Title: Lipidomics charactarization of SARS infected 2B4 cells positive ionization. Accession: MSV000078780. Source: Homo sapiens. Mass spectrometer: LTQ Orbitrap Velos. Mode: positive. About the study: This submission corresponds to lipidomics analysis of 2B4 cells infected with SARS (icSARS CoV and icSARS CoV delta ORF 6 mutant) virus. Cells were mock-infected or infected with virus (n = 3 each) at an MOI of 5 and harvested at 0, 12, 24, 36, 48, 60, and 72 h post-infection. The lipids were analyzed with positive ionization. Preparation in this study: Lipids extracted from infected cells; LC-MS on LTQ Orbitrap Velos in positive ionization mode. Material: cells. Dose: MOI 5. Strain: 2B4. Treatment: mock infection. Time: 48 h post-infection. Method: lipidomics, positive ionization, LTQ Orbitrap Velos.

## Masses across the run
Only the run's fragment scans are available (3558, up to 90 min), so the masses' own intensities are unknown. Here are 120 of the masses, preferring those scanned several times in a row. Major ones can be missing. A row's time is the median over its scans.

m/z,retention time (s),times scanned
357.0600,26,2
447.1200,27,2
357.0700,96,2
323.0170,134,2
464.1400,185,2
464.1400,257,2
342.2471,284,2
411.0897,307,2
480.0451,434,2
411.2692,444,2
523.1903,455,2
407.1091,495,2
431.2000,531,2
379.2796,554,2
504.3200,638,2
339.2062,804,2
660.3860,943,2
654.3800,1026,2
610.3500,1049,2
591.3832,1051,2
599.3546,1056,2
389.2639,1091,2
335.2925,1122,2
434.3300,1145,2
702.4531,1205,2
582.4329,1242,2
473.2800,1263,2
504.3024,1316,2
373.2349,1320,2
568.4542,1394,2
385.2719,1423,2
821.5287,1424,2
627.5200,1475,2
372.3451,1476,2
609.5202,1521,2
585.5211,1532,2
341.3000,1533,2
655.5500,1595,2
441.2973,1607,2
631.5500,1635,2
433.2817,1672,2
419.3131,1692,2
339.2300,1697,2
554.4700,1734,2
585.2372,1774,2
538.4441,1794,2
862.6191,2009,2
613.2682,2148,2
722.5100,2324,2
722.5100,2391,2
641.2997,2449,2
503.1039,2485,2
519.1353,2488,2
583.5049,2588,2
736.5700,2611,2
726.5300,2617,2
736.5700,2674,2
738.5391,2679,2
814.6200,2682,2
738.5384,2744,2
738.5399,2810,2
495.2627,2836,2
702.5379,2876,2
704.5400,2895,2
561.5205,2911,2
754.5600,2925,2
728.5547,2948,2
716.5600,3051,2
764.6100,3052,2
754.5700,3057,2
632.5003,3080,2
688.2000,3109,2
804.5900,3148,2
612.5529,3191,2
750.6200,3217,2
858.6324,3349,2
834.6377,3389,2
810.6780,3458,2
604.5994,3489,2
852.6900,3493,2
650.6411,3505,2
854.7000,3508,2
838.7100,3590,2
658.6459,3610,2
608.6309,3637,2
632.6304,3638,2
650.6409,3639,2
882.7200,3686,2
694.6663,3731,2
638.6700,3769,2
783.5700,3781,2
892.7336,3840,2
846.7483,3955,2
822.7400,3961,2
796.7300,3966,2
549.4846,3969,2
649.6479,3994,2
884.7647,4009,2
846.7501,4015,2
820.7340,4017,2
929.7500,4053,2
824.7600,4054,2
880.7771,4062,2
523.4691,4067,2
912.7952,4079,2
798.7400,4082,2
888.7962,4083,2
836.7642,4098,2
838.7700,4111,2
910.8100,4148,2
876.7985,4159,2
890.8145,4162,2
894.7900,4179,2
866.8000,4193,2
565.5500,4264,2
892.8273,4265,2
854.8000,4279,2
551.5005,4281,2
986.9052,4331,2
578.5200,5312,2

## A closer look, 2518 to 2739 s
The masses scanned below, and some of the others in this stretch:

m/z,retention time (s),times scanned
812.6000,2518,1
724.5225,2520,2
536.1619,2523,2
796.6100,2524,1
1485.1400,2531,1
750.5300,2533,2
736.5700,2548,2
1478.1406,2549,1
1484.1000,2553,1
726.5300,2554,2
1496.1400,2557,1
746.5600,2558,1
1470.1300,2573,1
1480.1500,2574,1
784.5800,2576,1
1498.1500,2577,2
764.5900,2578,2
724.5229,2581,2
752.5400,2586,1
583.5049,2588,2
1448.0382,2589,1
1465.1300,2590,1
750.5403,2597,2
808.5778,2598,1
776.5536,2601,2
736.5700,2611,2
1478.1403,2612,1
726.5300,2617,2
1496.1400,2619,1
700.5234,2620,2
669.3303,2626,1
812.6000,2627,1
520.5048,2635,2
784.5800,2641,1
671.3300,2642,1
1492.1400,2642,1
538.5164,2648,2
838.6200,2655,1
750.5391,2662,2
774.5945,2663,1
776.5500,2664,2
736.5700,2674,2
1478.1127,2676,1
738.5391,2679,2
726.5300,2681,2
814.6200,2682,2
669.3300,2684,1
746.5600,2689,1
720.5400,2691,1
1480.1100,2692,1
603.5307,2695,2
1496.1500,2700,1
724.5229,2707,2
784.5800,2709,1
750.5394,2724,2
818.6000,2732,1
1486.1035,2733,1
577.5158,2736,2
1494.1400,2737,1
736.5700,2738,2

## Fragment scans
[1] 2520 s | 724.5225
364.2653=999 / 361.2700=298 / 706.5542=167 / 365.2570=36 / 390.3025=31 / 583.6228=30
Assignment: Ion formula C41H75NO7P+; adduct and structure open.

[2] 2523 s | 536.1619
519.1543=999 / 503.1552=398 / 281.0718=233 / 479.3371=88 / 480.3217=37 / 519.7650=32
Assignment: Reads as siloxane background ion. A better scan would help confirm this. Confidence 0.93.

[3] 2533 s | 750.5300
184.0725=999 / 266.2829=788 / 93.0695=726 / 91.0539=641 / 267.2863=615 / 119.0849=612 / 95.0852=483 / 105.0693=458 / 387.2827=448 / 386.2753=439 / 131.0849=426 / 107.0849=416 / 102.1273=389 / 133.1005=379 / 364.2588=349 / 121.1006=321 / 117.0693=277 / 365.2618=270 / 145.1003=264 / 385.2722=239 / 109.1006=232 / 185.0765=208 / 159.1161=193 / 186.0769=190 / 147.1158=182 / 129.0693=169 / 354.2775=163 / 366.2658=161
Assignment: Low-mass fragments fit 159.1161 C12H15+, 147.1158 C11H15+, 145.1003 C11H13+, 133.1005 C10H13+, 131.0849 C10H11+, 129.0693 C10H9+, 121.1006 C9H13+, 119.0849 C9H11+, 117.0693 C9H9+, 109.1006 C8H13+, 107.0849 C8H11+, 105.0693 C8H9+, 102.1273 C6H16N+, 95.0852 C7H11+, 93.0695 C7H9+, 91.0539 C7H7+. Often a marker: 91.0539 (benzyl or tropylium); isomers are possible. No formula scored well. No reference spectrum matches.

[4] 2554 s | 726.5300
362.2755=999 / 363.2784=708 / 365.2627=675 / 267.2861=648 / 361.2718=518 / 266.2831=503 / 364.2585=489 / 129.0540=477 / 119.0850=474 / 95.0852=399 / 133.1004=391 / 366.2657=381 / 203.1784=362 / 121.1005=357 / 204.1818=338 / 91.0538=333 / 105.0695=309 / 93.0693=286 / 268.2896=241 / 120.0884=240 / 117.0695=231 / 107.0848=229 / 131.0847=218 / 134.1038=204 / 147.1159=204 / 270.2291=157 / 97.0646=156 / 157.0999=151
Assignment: Tentative composition C41H75NO7P+. What was isolated is the M+2 isotope of that ion. Confidence 0.75.

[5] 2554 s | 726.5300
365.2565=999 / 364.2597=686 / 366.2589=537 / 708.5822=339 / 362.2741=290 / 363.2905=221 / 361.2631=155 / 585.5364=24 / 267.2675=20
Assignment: Tentative composition C41H75NO7P+. What was isolated is the M+2 isotope of that ion.

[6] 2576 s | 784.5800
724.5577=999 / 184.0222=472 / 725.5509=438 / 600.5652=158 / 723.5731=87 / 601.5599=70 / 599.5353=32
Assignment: Tentative composition C44H83NO8P+. A better scan would help confirm this.

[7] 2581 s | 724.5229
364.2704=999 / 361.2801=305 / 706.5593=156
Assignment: Tentative composition C41H75NO7P+.

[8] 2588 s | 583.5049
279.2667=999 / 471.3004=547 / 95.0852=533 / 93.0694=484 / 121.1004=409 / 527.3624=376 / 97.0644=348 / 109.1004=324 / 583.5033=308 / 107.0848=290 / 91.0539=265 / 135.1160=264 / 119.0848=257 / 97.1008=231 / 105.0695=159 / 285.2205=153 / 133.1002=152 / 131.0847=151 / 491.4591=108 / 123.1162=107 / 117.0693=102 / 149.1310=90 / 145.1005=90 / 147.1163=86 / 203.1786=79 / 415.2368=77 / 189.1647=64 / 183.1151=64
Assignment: Tentative composition C39H67O3+. Confidence 0.51.
Assigned peaks:
- 91.0539 C7H7+
- 93.0694 C7H9+
- 95.0852 C7H11+
- 97.0644 C6H9O+
- 97.1008 C7H13+
- 105.0695 C8H9+
- 107.0848 C8H11+
- 109.1004 C8H13+
- 117.0693 C9H9+
- 119.0848 C9H11+
- 121.1004 C9H13+
- 123.1162 C9H15+
- 131.0847 C10H11+
- 133.1002 C10H13+
- 135.1160 C10H15+
- 145.1005 C11H13+
- 147.1163 C11H15+
- 149.1310 C11H17+
- 183.1151 C14H15+
- 203.1786 C15H23+
- 279.2667 C19H35O+
- 285.2205 C20H29O+
- 491.4591 C36H59+ loss of C3H8O3
- 583.5033 C39H67O3+ precursor

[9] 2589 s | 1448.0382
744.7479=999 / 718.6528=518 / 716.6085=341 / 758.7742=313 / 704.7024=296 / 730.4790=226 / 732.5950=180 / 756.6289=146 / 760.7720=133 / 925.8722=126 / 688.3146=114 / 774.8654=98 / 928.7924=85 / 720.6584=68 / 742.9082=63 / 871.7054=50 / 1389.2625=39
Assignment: Ion formula C82H149N2O14P2+; adduct and structure open. This ion alone may not settle the call. Much of the strong signal is not assigned to this ion.

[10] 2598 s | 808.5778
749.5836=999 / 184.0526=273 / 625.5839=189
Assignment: Tentative composition C44H84NNaO8P+. A better scan would help confirm this.

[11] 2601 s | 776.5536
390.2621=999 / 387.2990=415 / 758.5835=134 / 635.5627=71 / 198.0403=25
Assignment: Ion formula C45H79NO7P+; adduct and structure open. Confidence 0.96. Class: Glycerophospholipids. A better scan would help confirm this.
Assigned peaks:
- 387.2990 C22H44O3P+
- 390.2621 C23H36NO4+

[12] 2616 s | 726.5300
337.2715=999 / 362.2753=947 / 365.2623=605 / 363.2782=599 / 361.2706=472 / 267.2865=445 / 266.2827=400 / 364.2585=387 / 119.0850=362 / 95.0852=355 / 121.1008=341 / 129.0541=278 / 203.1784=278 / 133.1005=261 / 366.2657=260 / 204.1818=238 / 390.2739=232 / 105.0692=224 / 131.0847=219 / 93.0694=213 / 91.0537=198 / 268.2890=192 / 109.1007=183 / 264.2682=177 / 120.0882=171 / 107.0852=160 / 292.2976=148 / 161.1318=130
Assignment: Low-mass fragments fit 161.1318 C12H17+, 133.1005 C10H13+, 131.0847 C10H11+, 129.0541 C6H9O3+, 121.1008 C9H13+, 119.0850 C9H11+, 109.1007 C8H13+, 107.0852 C8H11+, 105.0692 C8H9+, 95.0852 C7H11+, 93.0694 C7H9+, 91.0537 C7H7+. Often a marker: 91.0537 (benzyl or tropylium); isomers are possible. No formula scored well. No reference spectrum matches.

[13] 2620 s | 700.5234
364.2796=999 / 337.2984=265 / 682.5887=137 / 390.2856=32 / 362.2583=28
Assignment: Ion formula C39H75NO7P+; adduct and structure open. A better scan would help confirm this.

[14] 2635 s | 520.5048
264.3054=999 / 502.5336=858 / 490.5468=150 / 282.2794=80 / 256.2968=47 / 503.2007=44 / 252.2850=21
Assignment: Ion formula C34H66NO2+; adduct and structure open. A better scan would help confirm this. Much of the strong signal is not assigned to this ion.

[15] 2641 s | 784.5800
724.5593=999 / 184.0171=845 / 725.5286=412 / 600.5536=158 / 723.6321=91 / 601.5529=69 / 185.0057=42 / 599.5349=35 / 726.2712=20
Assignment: Tentative composition C44H83NO8P+. A better scan would help confirm this.

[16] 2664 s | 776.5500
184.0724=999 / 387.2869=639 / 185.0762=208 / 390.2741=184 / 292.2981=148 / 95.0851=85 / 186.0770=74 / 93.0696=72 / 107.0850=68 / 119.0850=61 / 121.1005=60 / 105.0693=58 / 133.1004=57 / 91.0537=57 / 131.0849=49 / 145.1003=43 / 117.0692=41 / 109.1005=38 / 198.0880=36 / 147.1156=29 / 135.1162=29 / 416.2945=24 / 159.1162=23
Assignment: Low-mass fragments fit 133.1004 C10H13+, 121.1005 C9H13+, 119.0850 C9H11+, 107.0850 C8H11+, 105.0693 C8H9+, 95.0851 C7H11+, 93.0696 C7H9+, 91.0537 C7H7+. No formula scored well. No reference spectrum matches.

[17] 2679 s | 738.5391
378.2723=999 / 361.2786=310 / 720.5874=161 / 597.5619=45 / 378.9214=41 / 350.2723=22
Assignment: Tentative composition C42H77NO7P+. Much of the strong signal is not assigned to this ion.

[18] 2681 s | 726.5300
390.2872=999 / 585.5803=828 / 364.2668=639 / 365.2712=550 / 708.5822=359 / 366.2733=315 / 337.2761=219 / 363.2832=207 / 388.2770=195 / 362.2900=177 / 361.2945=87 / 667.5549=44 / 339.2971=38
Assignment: Tentative composition C41H75NO7P+. What was isolated is the M+2 isotope of that ion.

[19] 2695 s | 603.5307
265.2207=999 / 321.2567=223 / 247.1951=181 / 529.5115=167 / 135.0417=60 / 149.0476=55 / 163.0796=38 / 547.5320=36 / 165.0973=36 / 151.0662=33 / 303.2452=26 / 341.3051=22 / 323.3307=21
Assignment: Ion formula C39H71O4+; adduct and structure open. A better scan would help confirm this. Much of the strong signal is not assigned to this ion.

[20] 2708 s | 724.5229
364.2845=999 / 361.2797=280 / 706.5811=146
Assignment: Ion formula C41H75NO7P+; adduct and structure open. A better scan would help confirm this.

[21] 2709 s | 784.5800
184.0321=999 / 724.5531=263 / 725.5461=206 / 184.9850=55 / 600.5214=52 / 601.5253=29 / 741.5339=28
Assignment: Tentative composition C44H83NO8P+. A better scan would help confirm this.

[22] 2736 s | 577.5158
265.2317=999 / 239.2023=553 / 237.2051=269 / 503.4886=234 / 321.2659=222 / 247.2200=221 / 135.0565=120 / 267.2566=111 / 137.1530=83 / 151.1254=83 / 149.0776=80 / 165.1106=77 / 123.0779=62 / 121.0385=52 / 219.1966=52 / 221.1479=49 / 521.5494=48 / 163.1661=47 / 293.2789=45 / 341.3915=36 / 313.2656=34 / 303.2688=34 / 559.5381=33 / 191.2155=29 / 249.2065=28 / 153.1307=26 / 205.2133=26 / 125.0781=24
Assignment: Ion formula C37H69O4+; adduct and structure open. A better scan would help confirm this.

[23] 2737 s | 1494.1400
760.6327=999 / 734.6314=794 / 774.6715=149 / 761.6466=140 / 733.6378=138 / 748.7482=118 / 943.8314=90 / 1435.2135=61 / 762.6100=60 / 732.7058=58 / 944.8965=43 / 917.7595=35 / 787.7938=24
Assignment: Tentative composition C80H164N2NaO16P2+. This ion alone may not settle the call. Much of the strong signal is not assigned to this ion.

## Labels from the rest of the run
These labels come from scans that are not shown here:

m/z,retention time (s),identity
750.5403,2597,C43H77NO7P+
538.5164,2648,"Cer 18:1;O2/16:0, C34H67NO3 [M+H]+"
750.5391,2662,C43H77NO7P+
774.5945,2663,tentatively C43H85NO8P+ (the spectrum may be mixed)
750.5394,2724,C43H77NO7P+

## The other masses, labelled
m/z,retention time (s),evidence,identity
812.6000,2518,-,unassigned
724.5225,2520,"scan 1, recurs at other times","probably C41H75NO7P+ (perhaps background, or a peak's tail)"
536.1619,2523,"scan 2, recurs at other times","probably a siloxane background ion (perhaps background, or a peak's tail)"
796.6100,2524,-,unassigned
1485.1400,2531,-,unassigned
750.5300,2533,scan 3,unassigned
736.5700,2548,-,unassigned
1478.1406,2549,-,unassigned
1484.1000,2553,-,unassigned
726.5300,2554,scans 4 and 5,perhaps an isotope peak of C41H75NO7P+
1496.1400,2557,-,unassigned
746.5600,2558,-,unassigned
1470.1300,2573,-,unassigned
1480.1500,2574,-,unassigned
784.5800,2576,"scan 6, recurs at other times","tentatively C44H83NO8P+ (perhaps background, or a peak's tail)"
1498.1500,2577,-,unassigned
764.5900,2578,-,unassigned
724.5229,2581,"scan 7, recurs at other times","tentatively C41H75NO7P+ (perhaps background, or a peak's tail)"
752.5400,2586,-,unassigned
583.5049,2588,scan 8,tentatively C39H67O3+
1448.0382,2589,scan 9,probably C82H149N2O14P2+ (the spectrum may be mixed)
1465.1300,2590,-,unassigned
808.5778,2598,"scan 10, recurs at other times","tentatively C44H84NNaO8P+ (perhaps background, or a peak's tail)"
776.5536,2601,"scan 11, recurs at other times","probably C45H79NO7P+ (perhaps background, or a peak's tail)"
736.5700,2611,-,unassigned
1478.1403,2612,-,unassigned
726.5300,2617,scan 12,unassigned
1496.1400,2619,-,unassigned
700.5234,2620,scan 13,probably C39H75NO7P+
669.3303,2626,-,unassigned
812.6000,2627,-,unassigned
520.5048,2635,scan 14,probably C34H66NO2+ (the spectrum may be mixed)
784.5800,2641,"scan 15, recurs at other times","tentatively C44H83NO8P+ (perhaps background, or a peak's tail)"
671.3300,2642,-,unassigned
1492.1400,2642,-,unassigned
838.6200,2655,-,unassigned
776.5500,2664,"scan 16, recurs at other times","unassigned (perhaps background, or a peak's tail)"
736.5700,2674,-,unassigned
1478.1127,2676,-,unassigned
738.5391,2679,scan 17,tentatively C42H77NO7P+ (the spectrum may be mixed)
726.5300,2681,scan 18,perhaps an isotope peak of C41H75NO7P+
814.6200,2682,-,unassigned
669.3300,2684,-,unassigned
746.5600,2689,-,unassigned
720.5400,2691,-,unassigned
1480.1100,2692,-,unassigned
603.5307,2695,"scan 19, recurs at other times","probably C39H71O4+ (the spectrum may be mixed) (perhaps background, or a peak's tail)"
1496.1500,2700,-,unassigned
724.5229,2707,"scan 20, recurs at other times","probably C41H75NO7P+ (perhaps background, or a peak's tail)"
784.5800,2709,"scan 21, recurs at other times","tentatively C44H83NO8P+ (perhaps background, or a peak's tail)"
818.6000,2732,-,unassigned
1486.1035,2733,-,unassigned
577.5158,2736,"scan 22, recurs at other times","probably C37H69O4+ (perhaps background, or a peak's tail)"
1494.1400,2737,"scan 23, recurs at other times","tentatively C80H164N2NaO16P2+ (the spectrum may be mixed) (perhaps background, or a peak's tail)"
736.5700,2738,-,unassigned